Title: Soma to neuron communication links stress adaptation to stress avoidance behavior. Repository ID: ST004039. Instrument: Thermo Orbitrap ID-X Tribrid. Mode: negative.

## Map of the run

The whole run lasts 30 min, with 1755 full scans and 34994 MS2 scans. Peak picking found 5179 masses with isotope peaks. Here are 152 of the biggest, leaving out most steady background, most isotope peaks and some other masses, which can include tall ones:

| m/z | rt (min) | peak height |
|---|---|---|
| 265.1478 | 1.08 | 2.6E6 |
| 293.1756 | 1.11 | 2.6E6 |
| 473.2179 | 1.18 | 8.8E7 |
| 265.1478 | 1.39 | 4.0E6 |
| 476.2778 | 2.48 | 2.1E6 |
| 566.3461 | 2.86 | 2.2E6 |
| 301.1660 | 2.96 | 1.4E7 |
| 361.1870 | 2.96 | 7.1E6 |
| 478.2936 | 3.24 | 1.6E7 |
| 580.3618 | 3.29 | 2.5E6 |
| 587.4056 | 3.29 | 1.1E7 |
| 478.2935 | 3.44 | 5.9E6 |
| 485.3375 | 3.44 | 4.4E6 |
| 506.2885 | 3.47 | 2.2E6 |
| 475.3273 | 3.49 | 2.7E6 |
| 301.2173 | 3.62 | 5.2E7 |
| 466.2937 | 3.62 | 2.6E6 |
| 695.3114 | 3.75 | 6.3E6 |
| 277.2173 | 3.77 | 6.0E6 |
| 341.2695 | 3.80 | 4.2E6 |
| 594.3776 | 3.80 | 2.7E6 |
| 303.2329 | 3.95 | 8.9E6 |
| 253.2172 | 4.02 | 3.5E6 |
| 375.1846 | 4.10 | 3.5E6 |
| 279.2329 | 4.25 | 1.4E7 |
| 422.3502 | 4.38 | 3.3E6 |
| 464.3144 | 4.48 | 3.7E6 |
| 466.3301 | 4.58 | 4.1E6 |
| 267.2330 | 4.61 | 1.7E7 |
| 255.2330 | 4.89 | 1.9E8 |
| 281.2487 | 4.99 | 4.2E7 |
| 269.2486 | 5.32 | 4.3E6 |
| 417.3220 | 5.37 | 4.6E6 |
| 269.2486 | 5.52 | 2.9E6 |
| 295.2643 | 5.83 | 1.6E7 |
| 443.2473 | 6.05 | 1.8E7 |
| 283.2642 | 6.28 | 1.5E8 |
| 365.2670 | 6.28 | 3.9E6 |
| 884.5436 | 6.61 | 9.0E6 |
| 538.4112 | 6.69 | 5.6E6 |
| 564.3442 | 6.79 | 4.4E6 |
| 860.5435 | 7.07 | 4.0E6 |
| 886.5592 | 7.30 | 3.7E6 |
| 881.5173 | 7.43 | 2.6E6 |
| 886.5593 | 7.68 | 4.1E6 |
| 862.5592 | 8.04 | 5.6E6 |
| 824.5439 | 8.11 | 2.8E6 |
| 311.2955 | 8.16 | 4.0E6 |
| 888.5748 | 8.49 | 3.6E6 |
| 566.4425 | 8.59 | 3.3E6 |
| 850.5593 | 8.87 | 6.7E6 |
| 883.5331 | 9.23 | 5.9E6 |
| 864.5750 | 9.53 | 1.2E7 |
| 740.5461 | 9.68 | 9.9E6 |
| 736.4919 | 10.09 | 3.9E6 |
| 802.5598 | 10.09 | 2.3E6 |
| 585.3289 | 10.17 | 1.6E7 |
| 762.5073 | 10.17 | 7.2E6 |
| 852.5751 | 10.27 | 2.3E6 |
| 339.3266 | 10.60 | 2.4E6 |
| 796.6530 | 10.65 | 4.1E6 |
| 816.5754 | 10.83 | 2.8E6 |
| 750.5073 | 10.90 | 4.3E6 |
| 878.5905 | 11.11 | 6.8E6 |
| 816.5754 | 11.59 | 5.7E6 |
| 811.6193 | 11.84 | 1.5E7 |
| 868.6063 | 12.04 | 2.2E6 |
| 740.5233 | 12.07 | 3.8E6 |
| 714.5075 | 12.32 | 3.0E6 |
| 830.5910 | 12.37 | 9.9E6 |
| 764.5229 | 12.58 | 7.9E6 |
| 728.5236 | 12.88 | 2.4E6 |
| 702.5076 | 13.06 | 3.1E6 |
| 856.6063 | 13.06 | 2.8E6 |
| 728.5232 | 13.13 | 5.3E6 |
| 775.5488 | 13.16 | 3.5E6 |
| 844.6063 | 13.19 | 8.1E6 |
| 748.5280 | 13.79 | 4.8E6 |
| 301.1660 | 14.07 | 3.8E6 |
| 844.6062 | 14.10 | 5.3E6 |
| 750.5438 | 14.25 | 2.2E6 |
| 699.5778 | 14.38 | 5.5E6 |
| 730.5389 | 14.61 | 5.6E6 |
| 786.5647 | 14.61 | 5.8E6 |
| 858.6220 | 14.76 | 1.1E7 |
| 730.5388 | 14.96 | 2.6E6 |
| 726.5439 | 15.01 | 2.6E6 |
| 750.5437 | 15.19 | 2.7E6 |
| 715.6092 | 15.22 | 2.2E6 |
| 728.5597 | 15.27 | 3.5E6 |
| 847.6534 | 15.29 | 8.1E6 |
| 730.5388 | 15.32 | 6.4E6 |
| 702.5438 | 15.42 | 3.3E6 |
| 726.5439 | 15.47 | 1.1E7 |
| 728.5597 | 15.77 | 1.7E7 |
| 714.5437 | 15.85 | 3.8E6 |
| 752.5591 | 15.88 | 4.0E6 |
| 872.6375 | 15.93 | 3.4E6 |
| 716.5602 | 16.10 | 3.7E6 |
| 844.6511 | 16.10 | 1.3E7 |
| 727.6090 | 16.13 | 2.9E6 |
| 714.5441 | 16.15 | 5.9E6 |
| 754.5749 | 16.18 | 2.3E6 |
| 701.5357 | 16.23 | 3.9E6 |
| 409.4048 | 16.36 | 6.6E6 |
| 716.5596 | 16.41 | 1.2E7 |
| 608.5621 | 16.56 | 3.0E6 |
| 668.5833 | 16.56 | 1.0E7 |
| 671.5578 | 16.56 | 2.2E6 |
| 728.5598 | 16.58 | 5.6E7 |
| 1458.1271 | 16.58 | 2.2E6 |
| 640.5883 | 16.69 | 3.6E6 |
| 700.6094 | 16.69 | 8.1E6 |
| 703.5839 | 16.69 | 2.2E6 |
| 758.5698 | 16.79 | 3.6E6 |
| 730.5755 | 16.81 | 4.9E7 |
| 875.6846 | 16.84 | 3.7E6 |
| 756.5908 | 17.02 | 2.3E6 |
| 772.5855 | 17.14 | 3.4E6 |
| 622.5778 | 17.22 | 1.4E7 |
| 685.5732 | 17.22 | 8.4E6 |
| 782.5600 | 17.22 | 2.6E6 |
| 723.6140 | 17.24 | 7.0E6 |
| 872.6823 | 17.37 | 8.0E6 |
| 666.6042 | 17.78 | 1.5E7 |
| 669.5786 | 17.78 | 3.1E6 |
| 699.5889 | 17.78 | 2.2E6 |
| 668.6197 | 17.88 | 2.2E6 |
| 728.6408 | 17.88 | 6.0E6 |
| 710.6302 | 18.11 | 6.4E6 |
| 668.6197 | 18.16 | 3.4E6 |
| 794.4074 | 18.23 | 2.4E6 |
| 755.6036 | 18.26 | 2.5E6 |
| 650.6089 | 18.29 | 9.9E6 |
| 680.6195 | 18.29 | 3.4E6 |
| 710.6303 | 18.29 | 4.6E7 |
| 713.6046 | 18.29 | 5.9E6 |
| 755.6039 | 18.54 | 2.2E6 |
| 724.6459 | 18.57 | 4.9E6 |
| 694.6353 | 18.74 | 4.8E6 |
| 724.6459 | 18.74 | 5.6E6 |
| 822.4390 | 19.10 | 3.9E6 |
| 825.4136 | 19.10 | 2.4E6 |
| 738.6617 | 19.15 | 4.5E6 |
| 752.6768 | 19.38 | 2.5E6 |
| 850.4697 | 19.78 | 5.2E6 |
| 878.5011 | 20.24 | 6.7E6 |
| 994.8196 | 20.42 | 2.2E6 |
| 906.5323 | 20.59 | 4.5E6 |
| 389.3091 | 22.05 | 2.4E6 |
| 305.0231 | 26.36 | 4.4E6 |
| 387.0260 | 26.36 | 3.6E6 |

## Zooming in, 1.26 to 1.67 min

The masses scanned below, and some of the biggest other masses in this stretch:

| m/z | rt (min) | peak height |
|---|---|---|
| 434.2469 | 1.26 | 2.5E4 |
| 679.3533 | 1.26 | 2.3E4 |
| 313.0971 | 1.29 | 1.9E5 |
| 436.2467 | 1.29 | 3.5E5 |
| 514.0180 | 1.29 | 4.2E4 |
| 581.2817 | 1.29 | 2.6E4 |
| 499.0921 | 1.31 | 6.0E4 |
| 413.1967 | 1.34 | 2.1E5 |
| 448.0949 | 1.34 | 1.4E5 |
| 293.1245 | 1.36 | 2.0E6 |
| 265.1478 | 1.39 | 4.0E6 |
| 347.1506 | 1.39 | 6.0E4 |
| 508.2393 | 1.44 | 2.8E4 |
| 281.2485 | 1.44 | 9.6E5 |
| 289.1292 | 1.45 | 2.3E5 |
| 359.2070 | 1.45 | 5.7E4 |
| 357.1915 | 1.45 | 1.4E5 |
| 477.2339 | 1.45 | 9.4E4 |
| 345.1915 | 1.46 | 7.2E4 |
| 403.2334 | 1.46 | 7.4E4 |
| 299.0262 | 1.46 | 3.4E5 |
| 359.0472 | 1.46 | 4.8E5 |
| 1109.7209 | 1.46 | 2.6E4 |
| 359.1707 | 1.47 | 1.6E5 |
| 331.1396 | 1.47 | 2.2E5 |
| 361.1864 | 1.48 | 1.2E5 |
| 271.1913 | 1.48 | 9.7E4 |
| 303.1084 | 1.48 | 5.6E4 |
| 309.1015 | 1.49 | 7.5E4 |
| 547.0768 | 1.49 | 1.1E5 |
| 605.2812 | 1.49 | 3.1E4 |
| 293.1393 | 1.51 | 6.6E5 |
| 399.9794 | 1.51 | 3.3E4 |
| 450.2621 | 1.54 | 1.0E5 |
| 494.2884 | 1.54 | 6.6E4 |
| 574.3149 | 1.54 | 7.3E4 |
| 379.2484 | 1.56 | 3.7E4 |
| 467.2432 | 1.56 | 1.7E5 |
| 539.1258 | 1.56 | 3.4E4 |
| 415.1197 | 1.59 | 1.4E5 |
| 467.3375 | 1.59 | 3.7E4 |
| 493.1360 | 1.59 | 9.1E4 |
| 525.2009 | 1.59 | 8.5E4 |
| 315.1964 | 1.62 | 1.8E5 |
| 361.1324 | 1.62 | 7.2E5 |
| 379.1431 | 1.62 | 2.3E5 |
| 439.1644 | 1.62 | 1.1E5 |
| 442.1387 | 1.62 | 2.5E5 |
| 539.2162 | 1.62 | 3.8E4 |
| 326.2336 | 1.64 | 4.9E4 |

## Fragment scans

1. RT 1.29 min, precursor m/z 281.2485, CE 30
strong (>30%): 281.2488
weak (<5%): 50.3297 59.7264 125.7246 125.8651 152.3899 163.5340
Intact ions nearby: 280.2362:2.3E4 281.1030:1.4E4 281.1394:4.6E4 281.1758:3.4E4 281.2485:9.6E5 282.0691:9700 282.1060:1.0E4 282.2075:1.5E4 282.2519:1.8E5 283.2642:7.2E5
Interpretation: Composition C18H33O2-; not identified further. A better scan would help confirm this.

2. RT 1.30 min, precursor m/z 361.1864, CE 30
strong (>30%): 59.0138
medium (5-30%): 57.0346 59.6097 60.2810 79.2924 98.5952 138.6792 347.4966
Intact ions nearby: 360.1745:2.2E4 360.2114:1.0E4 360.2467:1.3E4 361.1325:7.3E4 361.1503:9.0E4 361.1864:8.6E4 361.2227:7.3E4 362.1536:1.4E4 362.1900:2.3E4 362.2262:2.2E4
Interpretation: Composition C17H29O8-; not identified further. Estimated probability 0.99. The spectrum may be mixed.
Annotated peaks:
  m/z 59.0138 C2H3O2-
  m/z 57.0346 C3H5O-

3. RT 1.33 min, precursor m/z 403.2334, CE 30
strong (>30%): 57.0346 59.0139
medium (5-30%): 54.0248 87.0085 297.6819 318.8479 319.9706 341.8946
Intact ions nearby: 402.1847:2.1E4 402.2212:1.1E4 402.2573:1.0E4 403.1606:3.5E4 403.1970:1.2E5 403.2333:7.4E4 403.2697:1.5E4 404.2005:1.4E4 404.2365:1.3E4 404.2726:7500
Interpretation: Composition C20H35O8-; not identified further. A better scan would help confirm this. Estimated probability 0.95. The spectrum may be mixed.
Annotated peaks:
  m/z 87.0085 C3H3O3-
  m/z 59.0139 C2H3O2-
  m/z 57.0346 C3H5O-

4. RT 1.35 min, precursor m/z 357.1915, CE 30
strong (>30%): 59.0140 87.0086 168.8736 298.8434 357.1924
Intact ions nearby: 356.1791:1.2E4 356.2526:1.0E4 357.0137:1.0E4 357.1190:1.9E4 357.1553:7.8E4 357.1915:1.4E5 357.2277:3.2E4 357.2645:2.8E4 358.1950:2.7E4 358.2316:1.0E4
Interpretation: Composition C18H29O7-; not identified further. Estimated probability 0.96.
Annotated peaks:
  m/z 357.1924 precursor
  m/z 87.0086 C3H3O3-
  m/z 59.0140 C2H3O2-

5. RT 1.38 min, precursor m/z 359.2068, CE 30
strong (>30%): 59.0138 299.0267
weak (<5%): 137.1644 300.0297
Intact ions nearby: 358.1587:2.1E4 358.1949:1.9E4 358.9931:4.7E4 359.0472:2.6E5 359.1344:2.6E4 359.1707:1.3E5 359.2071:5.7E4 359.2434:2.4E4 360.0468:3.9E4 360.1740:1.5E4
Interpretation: Ion formula probably C18H31O7-. A better scan would help confirm this. Estimated probability 0.86. The spectrum may be mixed.
Annotated peaks:
  m/z 59.0138 C2H3O2-

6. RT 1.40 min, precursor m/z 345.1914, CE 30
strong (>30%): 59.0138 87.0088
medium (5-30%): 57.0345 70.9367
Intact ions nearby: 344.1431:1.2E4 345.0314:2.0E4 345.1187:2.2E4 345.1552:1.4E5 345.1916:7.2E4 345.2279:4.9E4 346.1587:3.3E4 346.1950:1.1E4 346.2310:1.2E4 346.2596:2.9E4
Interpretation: Composition C17H29O7-; not identified further. Estimated probability 0.98.
Annotated peaks:
  m/z 87.0088 C3H3O3-
  m/z 59.0138 C2H3O2-
  m/z 57.0345 C3H5O-

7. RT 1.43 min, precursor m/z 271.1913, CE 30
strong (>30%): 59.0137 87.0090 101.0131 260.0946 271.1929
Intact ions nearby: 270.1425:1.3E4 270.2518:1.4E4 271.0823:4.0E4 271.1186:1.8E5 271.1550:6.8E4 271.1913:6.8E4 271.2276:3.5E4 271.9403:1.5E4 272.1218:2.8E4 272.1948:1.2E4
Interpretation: Composition C15H27O4-; not identified further. Estimated probability 0.98.
Annotated peaks:
  m/z 271.1929 precursor
  m/z 87.0090 C3H3O3-
  m/z 59.0137 C2H3O2-

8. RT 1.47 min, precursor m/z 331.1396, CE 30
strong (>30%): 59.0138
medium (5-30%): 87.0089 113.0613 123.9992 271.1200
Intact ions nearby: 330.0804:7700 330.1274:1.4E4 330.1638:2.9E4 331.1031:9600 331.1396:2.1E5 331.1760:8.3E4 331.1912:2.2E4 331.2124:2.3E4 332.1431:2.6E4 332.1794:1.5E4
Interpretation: Composition C15H23O8-; not identified further. Estimated probability 0.99.
Annotated peaks:
  m/z 113.0613 C6H9O2-
  m/z 87.0089 C3H3O3-
  m/z 59.0138 C2H3O2-

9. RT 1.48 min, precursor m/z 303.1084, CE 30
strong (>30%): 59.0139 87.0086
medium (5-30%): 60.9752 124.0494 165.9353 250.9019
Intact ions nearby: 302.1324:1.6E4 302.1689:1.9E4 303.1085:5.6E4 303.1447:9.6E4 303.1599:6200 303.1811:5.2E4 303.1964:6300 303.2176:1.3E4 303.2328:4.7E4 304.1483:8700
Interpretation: Ion formula probably C13H19O8-. Estimated probability 0.68. The spectrum may be mixed.
Annotated peaks:
  m/z 87.0086 C3H3O3-
  m/z 59.0139 C2H3O2-

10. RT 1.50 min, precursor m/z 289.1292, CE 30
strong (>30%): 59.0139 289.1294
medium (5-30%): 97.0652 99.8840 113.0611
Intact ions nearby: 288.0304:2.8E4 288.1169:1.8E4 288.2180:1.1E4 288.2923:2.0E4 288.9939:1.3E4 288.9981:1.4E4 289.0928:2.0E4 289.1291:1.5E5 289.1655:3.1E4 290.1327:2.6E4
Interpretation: Composition C13H21O7-; not identified further. Estimated probability 0.92.
Annotated peaks:
  m/z 289.1294 precursor
  m/z 113.0611 C6H9O2-
  m/z 97.0652 C6H9O-
  m/z 59.0139 C2H3O2-

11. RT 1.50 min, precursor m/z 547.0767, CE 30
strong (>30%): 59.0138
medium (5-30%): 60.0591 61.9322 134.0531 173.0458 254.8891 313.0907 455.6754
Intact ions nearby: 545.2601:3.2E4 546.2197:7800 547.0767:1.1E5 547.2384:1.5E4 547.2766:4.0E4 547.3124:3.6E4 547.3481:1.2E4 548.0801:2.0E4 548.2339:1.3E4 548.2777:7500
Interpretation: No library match. No confident formula.

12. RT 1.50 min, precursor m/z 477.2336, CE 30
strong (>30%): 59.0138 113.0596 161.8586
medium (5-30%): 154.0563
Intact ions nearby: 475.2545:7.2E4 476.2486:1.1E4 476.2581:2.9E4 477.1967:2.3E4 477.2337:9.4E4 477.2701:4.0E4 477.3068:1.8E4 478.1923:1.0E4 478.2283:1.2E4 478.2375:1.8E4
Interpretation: Ion formula probably C22H37O11-. Estimated probability 0.72.
Annotated peaks:
  m/z 59.0138 C2H3O2-

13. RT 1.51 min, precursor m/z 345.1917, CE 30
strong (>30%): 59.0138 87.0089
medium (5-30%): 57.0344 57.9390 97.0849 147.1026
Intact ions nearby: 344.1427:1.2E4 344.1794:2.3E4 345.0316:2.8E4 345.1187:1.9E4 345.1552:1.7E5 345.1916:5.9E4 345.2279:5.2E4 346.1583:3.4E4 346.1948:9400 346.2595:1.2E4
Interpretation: Composition C17H29O7-; not identified further. Estimated probability 0.98.
Annotated peaks:
  m/z 147.1026 C7H15O3-
  m/z 87.0089 C3H3O3-
  m/z 59.0138 C2H3O2-
  m/z 57.0344 C3H5O-

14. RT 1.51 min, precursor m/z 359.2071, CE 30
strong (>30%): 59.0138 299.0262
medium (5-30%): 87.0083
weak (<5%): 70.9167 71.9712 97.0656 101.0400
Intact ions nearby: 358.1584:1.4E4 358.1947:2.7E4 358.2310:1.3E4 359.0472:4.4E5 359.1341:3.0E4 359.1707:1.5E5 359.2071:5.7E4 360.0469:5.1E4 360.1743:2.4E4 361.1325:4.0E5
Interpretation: Ion formula probably C18H31O7-. Estimated probability 0.55. The spectrum may be mixed.
Annotated peaks:
  m/z 101.0400 C8H5-
  m/z 97.0656 C6H9O-
  m/z 87.0083 C3H3O3-
  m/z 59.0138 C2H3O2-

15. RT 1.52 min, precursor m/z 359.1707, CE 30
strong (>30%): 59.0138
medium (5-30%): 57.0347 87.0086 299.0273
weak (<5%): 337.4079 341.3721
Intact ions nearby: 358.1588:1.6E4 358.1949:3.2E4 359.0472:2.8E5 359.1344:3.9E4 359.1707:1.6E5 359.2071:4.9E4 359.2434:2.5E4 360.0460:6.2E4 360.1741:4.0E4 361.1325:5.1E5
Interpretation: Ion formula probably C17H27O8-. A better scan would help confirm this. Estimated probability 0.89. The spectrum may be mixed.
Annotated peaks:
  m/z 87.0086 C3H3O3-
  m/z 59.0138 C2H3O2-
  m/z 57.0347 C3H5O-

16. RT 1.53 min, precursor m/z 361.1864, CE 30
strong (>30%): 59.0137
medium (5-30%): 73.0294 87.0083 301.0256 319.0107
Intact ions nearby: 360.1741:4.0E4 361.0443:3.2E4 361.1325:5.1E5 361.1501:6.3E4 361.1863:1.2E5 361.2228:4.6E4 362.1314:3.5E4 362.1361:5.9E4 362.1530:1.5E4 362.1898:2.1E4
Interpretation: Composition C17H29O8-; not identified further. Estimated probability 0.99.
Annotated peaks:
  m/z 87.0083 C3H3O3-
  m/z 73.0294 C3H5O2-
  m/z 59.0137 C2H3O2-

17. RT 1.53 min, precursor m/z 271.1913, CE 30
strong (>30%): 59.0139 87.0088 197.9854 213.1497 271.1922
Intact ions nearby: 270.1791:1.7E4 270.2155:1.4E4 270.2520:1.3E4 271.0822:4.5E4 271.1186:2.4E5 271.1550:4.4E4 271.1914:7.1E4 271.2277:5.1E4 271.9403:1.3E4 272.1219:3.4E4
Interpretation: Composition C15H27O4-; not identified further. Estimated probability 0.98.
Annotated peaks:
  m/z 271.1922 precursor
  m/z 213.1497 C12H21O3- loss of C3H6O
  m/z 87.0088 C3H3O3-
  m/z 59.0139 C2H3O2-

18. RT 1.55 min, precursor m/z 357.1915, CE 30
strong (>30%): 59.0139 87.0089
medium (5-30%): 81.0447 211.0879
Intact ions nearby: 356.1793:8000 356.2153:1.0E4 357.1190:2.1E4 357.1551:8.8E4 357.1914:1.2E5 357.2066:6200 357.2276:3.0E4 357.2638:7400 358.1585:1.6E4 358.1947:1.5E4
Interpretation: Composition C18H29O7-; not identified further. Estimated probability 0.90.
Annotated peaks:
  m/z 87.0089 C3H3O3-
  m/z 59.0139 C2H3O2-

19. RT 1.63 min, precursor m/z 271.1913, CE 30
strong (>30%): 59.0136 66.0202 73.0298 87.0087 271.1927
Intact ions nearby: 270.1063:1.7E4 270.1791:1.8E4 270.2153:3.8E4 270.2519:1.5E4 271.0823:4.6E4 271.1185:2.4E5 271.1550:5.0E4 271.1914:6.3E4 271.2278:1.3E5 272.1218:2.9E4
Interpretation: Composition C15H27O4-; not identified further. Estimated probability 0.99.
Annotated peaks:
  m/z 271.1927 precursor
  m/z 87.0087 C3H3O3-
  m/z 73.0298 C3H5O2-
  m/z 59.0136 C2H3O2-

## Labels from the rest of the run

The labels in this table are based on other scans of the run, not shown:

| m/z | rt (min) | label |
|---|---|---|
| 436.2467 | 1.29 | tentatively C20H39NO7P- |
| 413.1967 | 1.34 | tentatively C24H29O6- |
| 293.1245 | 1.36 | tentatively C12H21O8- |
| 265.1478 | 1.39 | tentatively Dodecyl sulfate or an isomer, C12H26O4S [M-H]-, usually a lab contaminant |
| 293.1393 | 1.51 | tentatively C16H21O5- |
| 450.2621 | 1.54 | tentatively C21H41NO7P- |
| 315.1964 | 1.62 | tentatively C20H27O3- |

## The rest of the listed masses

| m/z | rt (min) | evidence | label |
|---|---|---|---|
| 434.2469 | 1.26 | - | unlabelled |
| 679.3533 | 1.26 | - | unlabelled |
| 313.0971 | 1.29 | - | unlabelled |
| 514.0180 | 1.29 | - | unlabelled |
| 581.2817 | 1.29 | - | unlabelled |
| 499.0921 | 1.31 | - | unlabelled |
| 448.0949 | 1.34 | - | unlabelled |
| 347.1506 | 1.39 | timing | probably [M-H+CH3COONa]- of the molecule that gives 265.1478 (tentatively Dodecyl sulfate or an isomer), usually a lab contaminant |
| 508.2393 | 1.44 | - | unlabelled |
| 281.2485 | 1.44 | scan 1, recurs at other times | probably C18H33O2- (perhaps background, or a peak's tail) |
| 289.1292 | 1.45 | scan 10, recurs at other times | C13H21O7- (perhaps background, or a peak's tail) |
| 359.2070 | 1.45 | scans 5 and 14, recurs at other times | tentatively C18H31O7- (the spectrum may be mixed) (perhaps background, or a peak's tail) |
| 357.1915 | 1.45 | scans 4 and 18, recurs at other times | C18H29O7- (perhaps background, or a peak's tail) |
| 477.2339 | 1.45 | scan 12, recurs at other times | tentatively C22H37O11- (perhaps background, or a peak's tail) |
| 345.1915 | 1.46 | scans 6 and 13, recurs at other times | C17H29O7- (perhaps background, or a peak's tail) |
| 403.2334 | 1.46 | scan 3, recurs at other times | probably C20H35O8- (the spectrum may be mixed) (perhaps background, or a peak's tail) |
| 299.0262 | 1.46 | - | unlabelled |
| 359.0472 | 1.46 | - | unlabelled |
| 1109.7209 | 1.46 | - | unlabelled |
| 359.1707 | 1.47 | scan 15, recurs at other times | tentatively C17H27O8- (the spectrum may be mixed) (perhaps background, or a peak's tail) |
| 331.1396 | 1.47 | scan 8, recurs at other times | C15H23O8- (perhaps background, or a peak's tail) |
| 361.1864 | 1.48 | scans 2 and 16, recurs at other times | C17H29O8- (the spectrum may be mixed) (perhaps background, or a peak's tail) |
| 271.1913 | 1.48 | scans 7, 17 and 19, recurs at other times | C15H27O4- (perhaps background, or a peak's tail) |
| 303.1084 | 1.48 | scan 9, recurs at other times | tentatively C13H19O8- (the spectrum may be mixed) (perhaps background, or a peak's tail) |
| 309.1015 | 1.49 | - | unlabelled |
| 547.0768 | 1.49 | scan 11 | unlabelled |
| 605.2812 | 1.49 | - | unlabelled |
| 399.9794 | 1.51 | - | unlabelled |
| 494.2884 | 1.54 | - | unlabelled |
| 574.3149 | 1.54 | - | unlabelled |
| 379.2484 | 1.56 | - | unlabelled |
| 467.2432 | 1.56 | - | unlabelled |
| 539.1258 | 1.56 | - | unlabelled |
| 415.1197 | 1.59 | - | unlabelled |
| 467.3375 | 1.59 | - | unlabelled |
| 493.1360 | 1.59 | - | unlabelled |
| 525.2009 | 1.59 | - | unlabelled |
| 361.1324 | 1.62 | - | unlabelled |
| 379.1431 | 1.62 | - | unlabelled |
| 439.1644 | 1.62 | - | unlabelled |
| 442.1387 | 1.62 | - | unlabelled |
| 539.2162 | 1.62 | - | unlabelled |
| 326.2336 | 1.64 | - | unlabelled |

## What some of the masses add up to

- At 1.39 min, 2 masses probably come from one molecule, tentatively Dodecyl sulfate or an isomer (C12H26O4S), usually a lab contaminant: 265.1478 [M-H]- and 347.1506 [M-H+CH3COONa]-.